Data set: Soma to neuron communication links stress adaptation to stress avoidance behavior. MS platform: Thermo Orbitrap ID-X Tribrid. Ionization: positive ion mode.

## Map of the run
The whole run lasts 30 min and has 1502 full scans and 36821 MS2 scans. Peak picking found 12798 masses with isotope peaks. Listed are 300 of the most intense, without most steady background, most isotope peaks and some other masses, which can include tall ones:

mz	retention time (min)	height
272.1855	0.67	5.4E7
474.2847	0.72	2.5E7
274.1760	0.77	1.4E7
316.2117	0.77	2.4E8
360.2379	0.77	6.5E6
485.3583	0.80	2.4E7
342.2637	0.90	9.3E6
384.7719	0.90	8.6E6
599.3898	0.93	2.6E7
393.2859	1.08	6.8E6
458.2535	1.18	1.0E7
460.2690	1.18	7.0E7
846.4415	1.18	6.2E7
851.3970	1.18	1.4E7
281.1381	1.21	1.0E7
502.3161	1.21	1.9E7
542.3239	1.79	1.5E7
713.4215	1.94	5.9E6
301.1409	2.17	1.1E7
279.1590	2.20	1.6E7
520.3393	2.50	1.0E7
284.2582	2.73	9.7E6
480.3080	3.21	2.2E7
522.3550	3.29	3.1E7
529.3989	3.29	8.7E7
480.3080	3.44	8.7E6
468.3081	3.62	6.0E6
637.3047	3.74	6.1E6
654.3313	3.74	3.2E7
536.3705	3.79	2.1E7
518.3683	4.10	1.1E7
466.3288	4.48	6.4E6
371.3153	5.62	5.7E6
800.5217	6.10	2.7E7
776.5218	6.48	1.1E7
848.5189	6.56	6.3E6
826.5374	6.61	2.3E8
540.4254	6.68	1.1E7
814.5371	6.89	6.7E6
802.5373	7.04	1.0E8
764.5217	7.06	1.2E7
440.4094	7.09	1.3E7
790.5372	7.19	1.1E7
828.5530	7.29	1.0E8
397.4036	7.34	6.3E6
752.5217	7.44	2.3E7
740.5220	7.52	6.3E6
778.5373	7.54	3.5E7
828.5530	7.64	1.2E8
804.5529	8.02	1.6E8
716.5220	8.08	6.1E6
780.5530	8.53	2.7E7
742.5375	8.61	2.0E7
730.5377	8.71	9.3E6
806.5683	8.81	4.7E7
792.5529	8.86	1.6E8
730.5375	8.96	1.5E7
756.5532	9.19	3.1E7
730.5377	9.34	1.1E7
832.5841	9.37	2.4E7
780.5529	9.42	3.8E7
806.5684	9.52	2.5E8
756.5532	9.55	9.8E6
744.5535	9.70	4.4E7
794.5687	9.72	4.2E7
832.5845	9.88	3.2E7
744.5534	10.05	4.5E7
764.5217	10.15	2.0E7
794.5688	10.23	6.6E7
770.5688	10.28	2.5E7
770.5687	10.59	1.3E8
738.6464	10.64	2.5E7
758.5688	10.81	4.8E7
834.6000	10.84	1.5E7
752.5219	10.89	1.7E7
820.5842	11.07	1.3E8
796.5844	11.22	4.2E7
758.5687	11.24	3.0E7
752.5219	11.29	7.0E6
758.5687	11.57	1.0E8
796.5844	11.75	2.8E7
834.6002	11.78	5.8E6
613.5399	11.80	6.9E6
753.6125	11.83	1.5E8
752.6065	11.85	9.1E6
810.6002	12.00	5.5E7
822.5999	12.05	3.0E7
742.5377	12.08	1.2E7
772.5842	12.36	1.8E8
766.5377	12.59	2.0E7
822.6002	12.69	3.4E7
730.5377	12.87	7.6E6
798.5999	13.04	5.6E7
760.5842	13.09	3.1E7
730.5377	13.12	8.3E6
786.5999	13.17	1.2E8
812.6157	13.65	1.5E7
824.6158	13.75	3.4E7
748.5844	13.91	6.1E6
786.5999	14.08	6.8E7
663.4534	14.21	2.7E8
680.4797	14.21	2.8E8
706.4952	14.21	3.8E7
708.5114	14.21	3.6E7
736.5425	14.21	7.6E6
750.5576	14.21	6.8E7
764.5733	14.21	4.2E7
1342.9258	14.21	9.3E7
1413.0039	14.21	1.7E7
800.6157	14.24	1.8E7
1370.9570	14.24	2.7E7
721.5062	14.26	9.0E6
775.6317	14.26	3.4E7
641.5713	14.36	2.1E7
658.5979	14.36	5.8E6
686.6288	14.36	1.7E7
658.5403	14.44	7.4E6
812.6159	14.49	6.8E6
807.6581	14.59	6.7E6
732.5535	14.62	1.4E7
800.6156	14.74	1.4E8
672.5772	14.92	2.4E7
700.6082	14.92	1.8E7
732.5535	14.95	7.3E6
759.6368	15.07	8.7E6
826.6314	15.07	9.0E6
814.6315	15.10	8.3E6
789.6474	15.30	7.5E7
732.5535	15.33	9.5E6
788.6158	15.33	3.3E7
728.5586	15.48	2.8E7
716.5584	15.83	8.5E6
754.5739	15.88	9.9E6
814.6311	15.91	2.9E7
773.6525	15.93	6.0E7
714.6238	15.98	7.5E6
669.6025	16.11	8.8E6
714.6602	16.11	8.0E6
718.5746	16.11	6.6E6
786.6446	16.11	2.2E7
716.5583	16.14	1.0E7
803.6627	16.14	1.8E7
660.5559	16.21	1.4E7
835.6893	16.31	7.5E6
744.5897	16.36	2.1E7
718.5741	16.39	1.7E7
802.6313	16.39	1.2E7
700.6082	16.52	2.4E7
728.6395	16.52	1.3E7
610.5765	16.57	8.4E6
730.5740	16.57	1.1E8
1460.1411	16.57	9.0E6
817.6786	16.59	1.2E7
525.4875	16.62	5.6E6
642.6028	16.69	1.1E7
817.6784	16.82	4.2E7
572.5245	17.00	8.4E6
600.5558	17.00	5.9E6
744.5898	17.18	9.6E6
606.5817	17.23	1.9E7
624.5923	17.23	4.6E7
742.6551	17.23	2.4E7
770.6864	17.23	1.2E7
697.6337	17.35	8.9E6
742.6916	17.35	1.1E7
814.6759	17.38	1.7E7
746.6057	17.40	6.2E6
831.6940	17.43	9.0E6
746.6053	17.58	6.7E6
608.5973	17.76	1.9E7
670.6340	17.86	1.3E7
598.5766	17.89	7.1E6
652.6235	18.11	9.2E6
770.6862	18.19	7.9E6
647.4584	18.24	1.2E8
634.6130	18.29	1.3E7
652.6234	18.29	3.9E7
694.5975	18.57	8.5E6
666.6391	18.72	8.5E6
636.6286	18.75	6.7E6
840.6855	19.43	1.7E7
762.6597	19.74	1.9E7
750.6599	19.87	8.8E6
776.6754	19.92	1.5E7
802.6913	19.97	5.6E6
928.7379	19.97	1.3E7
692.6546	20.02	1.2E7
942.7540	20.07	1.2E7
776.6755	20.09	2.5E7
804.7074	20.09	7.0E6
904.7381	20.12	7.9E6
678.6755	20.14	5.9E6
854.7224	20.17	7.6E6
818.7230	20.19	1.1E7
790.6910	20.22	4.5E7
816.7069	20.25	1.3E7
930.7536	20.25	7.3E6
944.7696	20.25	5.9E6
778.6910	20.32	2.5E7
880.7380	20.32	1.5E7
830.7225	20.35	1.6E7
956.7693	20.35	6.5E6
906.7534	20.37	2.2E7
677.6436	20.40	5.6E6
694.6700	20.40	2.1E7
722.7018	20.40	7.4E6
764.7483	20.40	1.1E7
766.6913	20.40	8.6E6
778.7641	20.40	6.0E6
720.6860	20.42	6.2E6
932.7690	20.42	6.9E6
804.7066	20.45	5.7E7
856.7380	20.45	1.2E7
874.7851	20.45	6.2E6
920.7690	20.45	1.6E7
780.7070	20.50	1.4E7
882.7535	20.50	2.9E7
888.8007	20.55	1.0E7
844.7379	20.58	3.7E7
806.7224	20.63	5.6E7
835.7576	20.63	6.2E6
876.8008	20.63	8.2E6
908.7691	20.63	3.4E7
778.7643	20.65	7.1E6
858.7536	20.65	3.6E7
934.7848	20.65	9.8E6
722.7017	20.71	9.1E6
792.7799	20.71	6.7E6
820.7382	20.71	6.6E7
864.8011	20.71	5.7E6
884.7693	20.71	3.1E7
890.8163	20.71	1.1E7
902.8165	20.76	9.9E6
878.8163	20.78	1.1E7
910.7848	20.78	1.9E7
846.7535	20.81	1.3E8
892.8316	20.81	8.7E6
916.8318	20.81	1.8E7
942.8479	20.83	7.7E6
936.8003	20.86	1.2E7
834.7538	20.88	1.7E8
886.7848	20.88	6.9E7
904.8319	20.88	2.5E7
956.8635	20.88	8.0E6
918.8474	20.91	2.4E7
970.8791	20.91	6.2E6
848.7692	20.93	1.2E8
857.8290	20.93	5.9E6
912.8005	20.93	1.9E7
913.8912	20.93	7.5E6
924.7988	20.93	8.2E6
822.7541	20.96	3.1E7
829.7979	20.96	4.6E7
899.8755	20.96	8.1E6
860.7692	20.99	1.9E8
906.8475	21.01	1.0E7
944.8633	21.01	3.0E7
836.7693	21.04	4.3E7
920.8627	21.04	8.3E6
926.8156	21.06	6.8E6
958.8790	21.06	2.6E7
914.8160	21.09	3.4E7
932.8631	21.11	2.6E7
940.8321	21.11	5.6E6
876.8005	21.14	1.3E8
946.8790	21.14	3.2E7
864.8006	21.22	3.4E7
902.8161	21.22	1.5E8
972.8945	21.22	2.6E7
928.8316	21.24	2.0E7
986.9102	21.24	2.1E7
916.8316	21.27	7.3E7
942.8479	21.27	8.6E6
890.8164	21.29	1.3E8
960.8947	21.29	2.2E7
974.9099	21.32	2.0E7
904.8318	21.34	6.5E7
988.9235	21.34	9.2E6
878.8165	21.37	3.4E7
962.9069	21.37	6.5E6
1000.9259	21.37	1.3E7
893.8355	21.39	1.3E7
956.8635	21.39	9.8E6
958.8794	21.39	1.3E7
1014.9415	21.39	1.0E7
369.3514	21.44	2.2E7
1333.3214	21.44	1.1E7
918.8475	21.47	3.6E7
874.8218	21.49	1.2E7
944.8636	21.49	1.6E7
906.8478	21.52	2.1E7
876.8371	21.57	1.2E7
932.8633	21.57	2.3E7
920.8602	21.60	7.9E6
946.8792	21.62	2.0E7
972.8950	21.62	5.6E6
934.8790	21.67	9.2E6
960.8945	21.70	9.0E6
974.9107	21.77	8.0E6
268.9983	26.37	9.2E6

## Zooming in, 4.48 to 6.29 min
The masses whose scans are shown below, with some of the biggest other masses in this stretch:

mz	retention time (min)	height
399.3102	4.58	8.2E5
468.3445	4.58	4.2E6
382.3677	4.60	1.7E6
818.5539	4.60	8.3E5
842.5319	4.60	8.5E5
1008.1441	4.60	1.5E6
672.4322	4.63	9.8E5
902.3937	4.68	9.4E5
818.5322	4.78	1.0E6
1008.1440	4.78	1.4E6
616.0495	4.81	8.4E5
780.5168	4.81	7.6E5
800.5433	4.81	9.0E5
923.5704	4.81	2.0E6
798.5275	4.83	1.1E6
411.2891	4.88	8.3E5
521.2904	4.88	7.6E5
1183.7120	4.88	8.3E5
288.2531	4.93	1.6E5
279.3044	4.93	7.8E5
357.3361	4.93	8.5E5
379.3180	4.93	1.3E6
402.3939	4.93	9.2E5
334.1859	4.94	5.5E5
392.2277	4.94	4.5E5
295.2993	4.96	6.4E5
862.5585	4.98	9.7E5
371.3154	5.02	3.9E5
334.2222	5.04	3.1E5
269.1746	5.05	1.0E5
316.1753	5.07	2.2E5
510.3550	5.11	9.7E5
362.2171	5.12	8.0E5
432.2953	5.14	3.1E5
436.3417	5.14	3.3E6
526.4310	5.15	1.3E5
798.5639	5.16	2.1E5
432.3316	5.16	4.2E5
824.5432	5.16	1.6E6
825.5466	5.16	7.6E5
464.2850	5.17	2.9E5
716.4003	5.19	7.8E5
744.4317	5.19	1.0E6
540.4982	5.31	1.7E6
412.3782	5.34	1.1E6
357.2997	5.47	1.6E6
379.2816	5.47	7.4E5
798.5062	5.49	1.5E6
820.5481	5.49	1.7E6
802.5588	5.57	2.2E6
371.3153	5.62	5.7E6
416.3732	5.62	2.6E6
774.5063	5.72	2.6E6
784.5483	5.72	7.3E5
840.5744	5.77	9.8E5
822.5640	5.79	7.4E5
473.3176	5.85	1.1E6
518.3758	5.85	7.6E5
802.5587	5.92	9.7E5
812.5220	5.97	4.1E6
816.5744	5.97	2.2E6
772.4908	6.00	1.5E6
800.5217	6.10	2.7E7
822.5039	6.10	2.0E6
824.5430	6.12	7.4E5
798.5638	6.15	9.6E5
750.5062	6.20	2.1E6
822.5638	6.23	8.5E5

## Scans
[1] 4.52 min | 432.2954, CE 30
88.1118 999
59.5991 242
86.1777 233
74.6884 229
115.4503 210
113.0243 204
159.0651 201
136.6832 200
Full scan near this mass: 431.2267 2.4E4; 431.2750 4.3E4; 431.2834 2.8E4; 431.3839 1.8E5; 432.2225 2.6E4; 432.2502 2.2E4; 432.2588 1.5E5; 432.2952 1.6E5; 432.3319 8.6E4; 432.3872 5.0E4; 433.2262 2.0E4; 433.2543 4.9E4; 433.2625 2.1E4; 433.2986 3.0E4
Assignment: Best ion formula, uncertain: C22H42NO7+. A better scan would help confirm this. The spectrum may be mixed.

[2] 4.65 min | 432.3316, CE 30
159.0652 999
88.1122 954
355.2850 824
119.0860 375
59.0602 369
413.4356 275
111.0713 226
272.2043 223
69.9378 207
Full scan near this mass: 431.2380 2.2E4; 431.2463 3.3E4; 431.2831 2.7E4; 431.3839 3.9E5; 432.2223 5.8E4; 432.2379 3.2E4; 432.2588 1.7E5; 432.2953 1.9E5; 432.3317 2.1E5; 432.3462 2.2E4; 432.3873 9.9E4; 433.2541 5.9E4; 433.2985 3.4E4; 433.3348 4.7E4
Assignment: Composition C23H46NO6+; not identified further. (p = 0.98).
Peak assignments: 119.0860 C9H11+; 159.0652 C7H11O4+

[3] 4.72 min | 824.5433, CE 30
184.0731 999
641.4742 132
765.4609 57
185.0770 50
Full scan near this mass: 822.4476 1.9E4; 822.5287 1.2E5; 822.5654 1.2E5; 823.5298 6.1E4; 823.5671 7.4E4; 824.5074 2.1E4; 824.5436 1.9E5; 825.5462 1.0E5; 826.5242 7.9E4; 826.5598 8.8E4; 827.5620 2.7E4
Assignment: Composition C45H79NO10P+; not identified further. (p = 1.00).
Peak assignments: 184.0731 C5H15NO4P+; 641.4742 C33H70O9P+ loss of C12H9NO

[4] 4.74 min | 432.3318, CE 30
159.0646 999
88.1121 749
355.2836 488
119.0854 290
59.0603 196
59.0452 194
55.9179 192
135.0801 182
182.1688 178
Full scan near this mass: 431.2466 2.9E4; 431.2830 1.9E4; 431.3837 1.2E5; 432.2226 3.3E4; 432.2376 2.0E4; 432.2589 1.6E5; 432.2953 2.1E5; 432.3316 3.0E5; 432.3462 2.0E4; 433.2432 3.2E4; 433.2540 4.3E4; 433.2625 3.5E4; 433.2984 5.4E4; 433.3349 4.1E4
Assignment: Composition C23H46NO6+; not identified further. (p = 0.98).
Peak assignments: 119.0854 C9H11+; 135.0801 C9H11O+; 159.0646 C7H11O4+; 355.2836 C21H39O4+ loss of C2H7NO2

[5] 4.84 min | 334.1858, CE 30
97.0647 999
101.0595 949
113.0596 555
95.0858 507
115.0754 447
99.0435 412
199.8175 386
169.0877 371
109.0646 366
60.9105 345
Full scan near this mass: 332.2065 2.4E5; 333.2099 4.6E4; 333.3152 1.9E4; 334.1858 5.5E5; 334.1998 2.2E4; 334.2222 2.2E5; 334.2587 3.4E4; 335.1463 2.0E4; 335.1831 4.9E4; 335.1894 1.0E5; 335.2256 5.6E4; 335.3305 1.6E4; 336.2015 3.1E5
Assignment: Composition C15H28NO7+; not identified further. (p = 0.97).
Peak assignments: 95.0858 C7H11+; 97.0647 C6H9O+; 99.0435 C5H7O2+; 101.0595 C5H9O2+; 109.0646 C7H9O+; 113.0596 C6H9O2+; 115.0754 C6H11O2+; 169.0877 C12H11N+•

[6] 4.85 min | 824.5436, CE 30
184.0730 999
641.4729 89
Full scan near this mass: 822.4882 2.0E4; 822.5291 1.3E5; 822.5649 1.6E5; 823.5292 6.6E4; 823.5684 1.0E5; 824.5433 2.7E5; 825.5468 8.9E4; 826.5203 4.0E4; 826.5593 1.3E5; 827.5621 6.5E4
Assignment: Composition C45H79NO10P+; not identified further. (p = 1.00).
Peak assignments: 184.0730 C5H15NO4P+; 641.4729 C33H70O9P+ loss of C12H9NO

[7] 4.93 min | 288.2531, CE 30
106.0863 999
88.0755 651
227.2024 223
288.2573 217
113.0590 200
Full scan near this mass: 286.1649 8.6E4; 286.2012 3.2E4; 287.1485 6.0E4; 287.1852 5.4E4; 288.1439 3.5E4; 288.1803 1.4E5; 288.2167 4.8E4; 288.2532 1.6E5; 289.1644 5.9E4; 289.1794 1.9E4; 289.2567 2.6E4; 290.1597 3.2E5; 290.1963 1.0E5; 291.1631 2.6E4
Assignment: Lauryl diethanolamide, CCCCCCCCCCCC(=O)N(CCO)CCO or a close isomer (C16H33NO3, [M+H]+). (p = 0.99).
Structure candidates for C16H33NO3 [M+H]+, most likely first: Lauryl diethanolamide, CCCCCCCCCCCC(=O)N(CCO)CCO (0.16); something else (0.84)
Peak assignments: 88.0755 C4H10NO+; 106.0863 C4H12NO2+ loss of C12H22O; 113.0590 C6H9O2+

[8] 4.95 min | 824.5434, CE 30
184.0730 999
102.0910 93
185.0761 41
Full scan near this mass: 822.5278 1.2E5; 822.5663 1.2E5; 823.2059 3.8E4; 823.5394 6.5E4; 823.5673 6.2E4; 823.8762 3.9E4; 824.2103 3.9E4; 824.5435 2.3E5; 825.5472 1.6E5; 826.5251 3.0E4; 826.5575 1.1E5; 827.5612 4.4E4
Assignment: Composition C45H79NO10P+; not identified further. (p = 1.00).
Peak assignments: 102.0910 C5H12NO+; 184.0730 C5H15NO4P+

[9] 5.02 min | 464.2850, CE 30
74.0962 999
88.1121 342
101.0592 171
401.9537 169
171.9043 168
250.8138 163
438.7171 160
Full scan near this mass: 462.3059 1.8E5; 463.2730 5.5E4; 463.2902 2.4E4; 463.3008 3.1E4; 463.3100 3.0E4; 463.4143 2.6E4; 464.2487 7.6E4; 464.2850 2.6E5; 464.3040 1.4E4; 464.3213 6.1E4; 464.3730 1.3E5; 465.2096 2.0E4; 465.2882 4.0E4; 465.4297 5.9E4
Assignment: Best ion formula, uncertain: C22H42NO9+. Another ion of the same compound would help confirm this. (p = 0.83) The spectrum may be mixed.
Peak assignments: 74.0962 C4H12N+; 88.1121 C5H14N+; 101.0592 C5H9O2+

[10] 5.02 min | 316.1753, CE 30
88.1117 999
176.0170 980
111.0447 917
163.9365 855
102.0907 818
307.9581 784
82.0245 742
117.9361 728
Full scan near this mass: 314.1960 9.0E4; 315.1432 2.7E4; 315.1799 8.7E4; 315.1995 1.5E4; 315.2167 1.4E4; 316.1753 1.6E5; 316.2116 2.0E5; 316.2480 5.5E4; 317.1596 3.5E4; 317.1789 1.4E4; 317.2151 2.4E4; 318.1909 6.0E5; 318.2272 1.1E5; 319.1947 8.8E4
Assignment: Best ion formula, uncertain: C15H26NO6+. A better scan would help confirm this. Much of the strong signal is not assigned to this ion. The spectrum may be mixed.

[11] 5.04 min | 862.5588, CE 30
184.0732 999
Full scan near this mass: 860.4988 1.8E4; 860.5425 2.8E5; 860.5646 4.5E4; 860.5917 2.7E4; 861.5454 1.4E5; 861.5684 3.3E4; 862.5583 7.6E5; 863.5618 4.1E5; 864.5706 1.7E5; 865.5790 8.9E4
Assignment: Best ion formula, uncertain: C48H81NO10P+. (p = 0.82). Class: Glycerophospholipids.
Structure candidates for C48H80NO10P [M+H]+, most likely first: CCCCCC=CCC=CCC=CC=CC(=O)CCCC(=O)OC(COC(=O)CCCCCCCCc1oc(CCCCC)c(C)c1C)COP(=O)([O-])OCC[N+](C)(C)C (0.04); CCCCCC=CCC=CCC=CC=CC(=O)CCCC(=O)OC(COC(=O)CCCCCCCCCCc1oc(CCC)c(C)c1C)COP(=O)([O-])OCC[N+](C)(C)C (0.04); CCC=CC(O)CC=CC=CCC=CCC=CCCCC(=O)OC(COC(=O)CCCCCCCCc1oc(CCCCC)c(C)c1C)COP(=O)([O-])OCC[N+](C)(C)C (0.03); CCCCCC=CCC=CCC=CC=CC(=O)CCCC(=O)OCC(COP(=O)([O-])OCC[N+](C)(C)C)OC(=O)CCCCCCCCc1oc(CCCCC)c(C)c1C (0.03); something else (0.86)
Peak assignments: 184.0732 C5H15NO4P+

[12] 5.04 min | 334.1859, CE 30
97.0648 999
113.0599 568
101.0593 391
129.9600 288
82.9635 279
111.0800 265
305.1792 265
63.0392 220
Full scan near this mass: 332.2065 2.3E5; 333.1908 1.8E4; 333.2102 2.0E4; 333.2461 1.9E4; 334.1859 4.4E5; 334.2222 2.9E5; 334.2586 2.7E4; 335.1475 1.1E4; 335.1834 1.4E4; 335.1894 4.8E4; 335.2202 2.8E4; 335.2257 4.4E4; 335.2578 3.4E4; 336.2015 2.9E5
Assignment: Composition C15H28NO7+; not identified further. A better scan would help confirm this. (p = 0.92).
Peak assignments: 97.0648 C6H9O+; 101.0593 C5H9O2+; 111.0800 C7H11O+; 113.0599 C6H9O2+

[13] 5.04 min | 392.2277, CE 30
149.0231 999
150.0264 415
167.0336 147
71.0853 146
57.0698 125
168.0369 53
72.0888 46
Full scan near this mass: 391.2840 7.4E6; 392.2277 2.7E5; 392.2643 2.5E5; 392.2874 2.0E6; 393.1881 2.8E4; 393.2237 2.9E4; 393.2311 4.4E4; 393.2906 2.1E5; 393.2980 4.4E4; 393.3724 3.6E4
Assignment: Best ion formula, uncertain: C18H34NO8+. Another ion of the same compound would help confirm this. (p = 0.68) The spectrum may be mixed.
Peak assignments: 57.0698 C4H9+; 71.0853 C5H11+; 149.0231 C8H5O3+; 167.0336 C8H7O4+

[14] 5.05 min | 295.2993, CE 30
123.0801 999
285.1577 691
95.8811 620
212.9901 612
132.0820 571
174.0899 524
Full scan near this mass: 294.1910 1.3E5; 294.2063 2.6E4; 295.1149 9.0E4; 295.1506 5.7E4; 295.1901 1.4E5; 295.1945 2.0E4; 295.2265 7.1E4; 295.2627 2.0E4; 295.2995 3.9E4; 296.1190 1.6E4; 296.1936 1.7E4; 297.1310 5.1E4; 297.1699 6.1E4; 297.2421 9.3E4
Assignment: Composition C20H39O+; not identified further. A better scan would help confirm this. The spectrum may be mixed.

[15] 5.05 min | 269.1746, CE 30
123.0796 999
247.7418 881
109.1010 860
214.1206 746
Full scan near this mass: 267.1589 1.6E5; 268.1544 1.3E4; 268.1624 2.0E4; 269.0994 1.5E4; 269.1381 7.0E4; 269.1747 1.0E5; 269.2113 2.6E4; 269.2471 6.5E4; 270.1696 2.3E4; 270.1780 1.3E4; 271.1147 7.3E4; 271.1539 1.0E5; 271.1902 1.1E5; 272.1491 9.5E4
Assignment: Composition C15H25O4+; not identified further. (p = 0.92).
Peak assignments: 109.1010 C8H13+ loss of C7H12O4; 123.0796 C8H11O+ loss of C7H14O3

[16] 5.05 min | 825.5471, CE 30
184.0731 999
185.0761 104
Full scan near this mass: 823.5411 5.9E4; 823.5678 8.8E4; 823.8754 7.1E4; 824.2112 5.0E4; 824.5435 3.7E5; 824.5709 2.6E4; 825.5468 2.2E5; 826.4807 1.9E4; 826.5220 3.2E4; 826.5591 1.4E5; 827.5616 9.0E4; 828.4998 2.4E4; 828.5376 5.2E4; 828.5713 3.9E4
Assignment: Composition C45H79NO10P+; not identified further. What was isolated is the M+1 isotope of that ion. (p = 0.90)

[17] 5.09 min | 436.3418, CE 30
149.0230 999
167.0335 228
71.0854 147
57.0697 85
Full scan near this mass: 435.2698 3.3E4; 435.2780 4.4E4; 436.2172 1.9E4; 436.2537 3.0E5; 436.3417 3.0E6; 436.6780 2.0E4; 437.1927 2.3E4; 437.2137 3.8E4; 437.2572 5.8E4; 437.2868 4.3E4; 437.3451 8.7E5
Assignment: C26H46NO4+; most likely C26H42O4 as [M+NH4]+. No structure assigned. (p = 0.97). Class: Benzene and substituted derivatives.
Peak assignments: 57.0697 C4H9+; 71.0854 C5H11+; 149.0230 C8H5O3+; 167.0335 C8H7O4+

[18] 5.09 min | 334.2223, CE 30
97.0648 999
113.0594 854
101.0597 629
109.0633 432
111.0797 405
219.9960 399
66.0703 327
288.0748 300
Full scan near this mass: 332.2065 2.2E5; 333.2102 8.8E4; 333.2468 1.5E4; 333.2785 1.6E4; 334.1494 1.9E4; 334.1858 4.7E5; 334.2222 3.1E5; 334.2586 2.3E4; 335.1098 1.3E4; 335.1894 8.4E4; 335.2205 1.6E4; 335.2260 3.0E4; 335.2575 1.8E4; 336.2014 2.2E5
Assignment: Composition C16H32NO6+; not identified further. (p = 0.92).
Peak assignments: 97.0648 C6H9O+; 101.0597 C5H9O2+; 111.0797 C7H11O+; 113.0594 C6H9O2+

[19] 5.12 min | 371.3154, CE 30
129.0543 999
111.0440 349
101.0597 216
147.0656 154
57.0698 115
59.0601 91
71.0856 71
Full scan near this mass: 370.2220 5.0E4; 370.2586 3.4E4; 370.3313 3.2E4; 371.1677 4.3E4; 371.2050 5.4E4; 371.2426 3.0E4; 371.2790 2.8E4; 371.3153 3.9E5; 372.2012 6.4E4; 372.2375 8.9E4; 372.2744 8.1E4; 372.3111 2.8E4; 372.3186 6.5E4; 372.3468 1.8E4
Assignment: [M+H]+ of Di(2-ethylhexyl) adipate (C22H42O4); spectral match. CCCCC(CC)COC(=O)CCCCC(=O)OCC(CC)CCCC.
Peak assignments: 57.0698 C4H9+ from *CCCC; 71.0856 C5H11+; 101.0597 C5H9O2+; 111.0440 C6H7O2+; 129.0543 C6H9O3+; 147.0656 C6H11O4+

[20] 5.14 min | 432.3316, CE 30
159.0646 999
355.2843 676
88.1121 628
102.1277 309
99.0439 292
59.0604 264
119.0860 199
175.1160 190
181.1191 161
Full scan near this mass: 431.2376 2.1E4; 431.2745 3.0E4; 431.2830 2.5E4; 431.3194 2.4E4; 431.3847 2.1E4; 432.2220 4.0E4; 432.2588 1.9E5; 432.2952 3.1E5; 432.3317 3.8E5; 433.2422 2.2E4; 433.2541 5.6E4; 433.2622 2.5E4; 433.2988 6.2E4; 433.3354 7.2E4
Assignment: Composition C23H46NO6+; not identified further. (p = 0.98).
Peak assignments: 99.0439 C5H7O2+; 119.0860 C9H11+; 159.0646 C7H11O4+; 355.2843 C21H39O4+ loss of C2H7NO2

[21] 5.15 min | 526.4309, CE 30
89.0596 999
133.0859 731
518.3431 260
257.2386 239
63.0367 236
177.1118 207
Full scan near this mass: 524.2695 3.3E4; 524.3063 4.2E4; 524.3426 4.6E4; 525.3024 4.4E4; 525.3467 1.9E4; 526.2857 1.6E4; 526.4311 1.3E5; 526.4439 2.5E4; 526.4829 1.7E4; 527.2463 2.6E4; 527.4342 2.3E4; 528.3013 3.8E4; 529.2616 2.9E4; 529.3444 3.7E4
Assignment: C27H60NO8+; most likely C27H56O8 as [M+NH4]+. No structure assigned. (p = 0.92). Class: Organooxygen compounds.
Structure candidates for C27H56O8 [M+NH4]+, most likely first: CCCCCCCCCCCCCOCCOCCOCCOCCOCCOCCOCCO (0.19); CCCCCCCCCCCC(C)OCCOCCOCCOCCOCCOCCOCCO (in silico) (0.10); something else (0.71)

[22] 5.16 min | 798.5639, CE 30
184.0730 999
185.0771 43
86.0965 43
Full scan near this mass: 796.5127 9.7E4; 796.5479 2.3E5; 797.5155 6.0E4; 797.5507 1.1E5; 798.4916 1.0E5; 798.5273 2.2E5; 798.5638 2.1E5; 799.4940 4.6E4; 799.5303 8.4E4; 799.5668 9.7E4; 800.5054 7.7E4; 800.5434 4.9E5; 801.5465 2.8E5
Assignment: [M+H]+ of PC 36:4;O, C44H80NO9P. (p = 0.97).
Peak assignments: 86.0965 C5H12N+; 184.0730 C5H15NO4P+

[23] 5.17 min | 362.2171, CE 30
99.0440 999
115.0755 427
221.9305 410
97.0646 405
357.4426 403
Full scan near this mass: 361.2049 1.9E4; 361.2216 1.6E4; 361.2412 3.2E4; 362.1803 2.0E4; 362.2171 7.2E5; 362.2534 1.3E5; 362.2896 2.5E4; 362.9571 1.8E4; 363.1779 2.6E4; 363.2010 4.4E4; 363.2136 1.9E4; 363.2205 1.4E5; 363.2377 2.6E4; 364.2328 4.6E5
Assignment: Composition C17H32NO7+; not identified further. (p = 0.95).
Structure candidates for C17H28O7 [M+NH4]+, most likely first: [6-oxo-6-(2-prop-2-enoyloxyethoxy)hexyl] 6-hydroxyhexanoate, C=CC(=O)OCCOC(=O)CCCCCOC(=O)CCCCCO (0.35); something else (0.65)
Peak assignments: 97.0646 C6H9O+; 99.0440 C5H7O2+; 115.0755 C6H11O2+

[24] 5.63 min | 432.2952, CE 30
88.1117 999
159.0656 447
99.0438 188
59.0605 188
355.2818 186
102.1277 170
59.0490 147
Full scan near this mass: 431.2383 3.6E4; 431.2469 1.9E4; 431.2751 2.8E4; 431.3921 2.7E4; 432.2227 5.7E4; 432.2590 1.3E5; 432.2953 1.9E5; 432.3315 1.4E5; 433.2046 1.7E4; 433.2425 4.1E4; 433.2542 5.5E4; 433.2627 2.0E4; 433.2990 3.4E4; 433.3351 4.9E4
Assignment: Best ion formula, uncertain: C22H42NO7+. A better scan would help confirm this. (p = 0.72) The spectrum may be mixed.
Peak assignments: 59.0490 C3H7O+; 88.1117 C5H14N+; 99.0438 C5H7O2+; 102.1277 C6H16N+; 159.0656 C7H11O4+

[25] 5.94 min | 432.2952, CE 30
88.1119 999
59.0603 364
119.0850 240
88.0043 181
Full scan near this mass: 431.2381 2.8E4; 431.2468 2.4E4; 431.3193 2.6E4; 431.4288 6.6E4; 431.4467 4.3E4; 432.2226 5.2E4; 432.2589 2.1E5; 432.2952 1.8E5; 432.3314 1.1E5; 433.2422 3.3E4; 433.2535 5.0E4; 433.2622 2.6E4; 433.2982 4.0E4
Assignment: Best ion formula, uncertain: C22H42NO7+. A better scan would help confirm this. (p = 0.71) The spectrum may be mixed.
Peak assignments: 88.1119 C5H14N+; 119.0850 C9H11+

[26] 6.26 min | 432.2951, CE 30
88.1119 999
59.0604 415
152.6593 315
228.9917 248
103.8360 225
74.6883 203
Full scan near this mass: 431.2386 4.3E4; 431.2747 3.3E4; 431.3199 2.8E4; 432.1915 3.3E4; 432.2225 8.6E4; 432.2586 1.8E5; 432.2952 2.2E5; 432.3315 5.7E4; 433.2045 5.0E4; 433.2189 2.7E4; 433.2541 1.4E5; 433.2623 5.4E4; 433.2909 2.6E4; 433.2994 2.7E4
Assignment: Best ion formula, uncertain: C22H42NO7+. A better scan would help confirm this. Much of the strong signal is not assigned to this ion. The spectrum may be mixed.

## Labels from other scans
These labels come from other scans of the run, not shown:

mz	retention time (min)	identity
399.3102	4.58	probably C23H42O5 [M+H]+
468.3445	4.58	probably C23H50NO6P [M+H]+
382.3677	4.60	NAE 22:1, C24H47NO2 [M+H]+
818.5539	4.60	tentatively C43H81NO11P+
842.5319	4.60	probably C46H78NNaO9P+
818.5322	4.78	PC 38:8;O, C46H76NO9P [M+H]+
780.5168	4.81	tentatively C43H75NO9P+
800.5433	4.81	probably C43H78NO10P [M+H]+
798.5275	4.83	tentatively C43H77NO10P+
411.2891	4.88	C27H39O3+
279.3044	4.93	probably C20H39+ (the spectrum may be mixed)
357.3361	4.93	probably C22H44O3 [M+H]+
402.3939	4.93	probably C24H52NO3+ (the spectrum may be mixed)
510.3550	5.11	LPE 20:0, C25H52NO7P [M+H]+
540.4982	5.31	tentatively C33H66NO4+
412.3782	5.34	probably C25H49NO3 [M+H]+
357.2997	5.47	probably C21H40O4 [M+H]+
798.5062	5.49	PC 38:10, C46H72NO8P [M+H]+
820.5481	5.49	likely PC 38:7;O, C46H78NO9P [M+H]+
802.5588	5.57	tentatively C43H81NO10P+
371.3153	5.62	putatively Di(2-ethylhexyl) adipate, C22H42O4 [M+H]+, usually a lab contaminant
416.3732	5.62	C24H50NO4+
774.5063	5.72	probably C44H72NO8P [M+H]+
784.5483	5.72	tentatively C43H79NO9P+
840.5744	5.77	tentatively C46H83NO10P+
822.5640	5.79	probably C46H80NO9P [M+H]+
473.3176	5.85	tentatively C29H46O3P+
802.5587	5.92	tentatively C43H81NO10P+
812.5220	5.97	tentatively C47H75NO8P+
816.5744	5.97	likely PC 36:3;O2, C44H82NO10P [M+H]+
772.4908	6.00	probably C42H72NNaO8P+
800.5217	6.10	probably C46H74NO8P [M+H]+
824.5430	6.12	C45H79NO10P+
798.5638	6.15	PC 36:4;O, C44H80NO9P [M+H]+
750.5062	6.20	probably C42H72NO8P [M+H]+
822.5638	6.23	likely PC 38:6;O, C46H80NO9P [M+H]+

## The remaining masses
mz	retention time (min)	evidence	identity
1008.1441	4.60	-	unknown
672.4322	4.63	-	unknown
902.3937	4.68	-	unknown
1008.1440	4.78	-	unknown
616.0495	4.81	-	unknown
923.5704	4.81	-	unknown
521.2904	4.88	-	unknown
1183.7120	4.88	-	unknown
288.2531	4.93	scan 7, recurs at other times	Lauryl diethanolamide or an isomer, C16H33NO3 [M+H]+, usually a lab contaminant (perhaps background, or a peak's tail)
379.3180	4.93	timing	probably [M+Na]+ of the molecule that gives 357.3361 (C22H44O3)
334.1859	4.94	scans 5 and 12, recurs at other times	C15H28NO7+ (perhaps background, or a peak's tail)
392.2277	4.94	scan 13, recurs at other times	tentatively C18H34NO8+ (the spectrum may be mixed) (perhaps background, or a peak's tail)
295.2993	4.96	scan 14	probably C20H39O+ (the spectrum may be mixed)
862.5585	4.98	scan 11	tentatively C48H81NO10P+
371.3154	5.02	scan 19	putatively Di(2-ethylhexyl) adipate, C22H42O4 [M+H]+, usually a lab contaminant
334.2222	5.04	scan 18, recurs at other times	C16H32NO6+ (perhaps background, or a peak's tail)
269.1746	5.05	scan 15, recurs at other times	C15H25O4+ (perhaps background, or a peak's tail)
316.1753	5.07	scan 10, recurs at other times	tentatively C15H26NO6+ (the spectrum may be mixed) (perhaps background, or a peak's tail)
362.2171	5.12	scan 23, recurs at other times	C17H32NO7+ (perhaps background, or a peak's tail)
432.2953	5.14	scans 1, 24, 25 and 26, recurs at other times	tentatively C22H42NO7+ (the spectrum may be mixed) (perhaps background, or a peak's tail)
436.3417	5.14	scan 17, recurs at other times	probably C26H42O4 [M+NH4]+ (perhaps background, or a peak's tail)
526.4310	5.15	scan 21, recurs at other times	probably C27H56O8 [M+NH4]+ (perhaps background, or a peak's tail)
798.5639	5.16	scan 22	PC 36:4;O, C44H80NO9P [M+H]+
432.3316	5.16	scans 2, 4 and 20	C23H46NO6+
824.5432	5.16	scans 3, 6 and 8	C45H79NO10P+
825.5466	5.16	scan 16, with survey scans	probably an isotope peak of 824.5432
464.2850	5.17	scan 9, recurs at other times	tentatively C22H42NO9+ (the spectrum may be mixed) (perhaps background, or a peak's tail)
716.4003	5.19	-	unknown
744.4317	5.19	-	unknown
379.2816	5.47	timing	probably [M+Na]+ of the molecule that gives 357.2997 (C21H40O4)
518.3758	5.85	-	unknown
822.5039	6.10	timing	probably [M+Na]+ of the molecule that gives 800.5217 (C46H74NO8P)

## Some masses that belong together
- At 4.93 min, 2 masses probably come from one molecule, C22H44O3: 357.3361 [M+H]+ and 379.3180 [M+Na]+.
- At 5.47 min, 2 masses probably come from one molecule, C21H40O4: 357.2997 [M+H]+ and 379.2816 [M+Na]+.
- At 6.10 min, 2 masses probably come from one molecule, C46H74NO8P: 800.5217 [M+H]+ and 822.5039 [M+Na]+.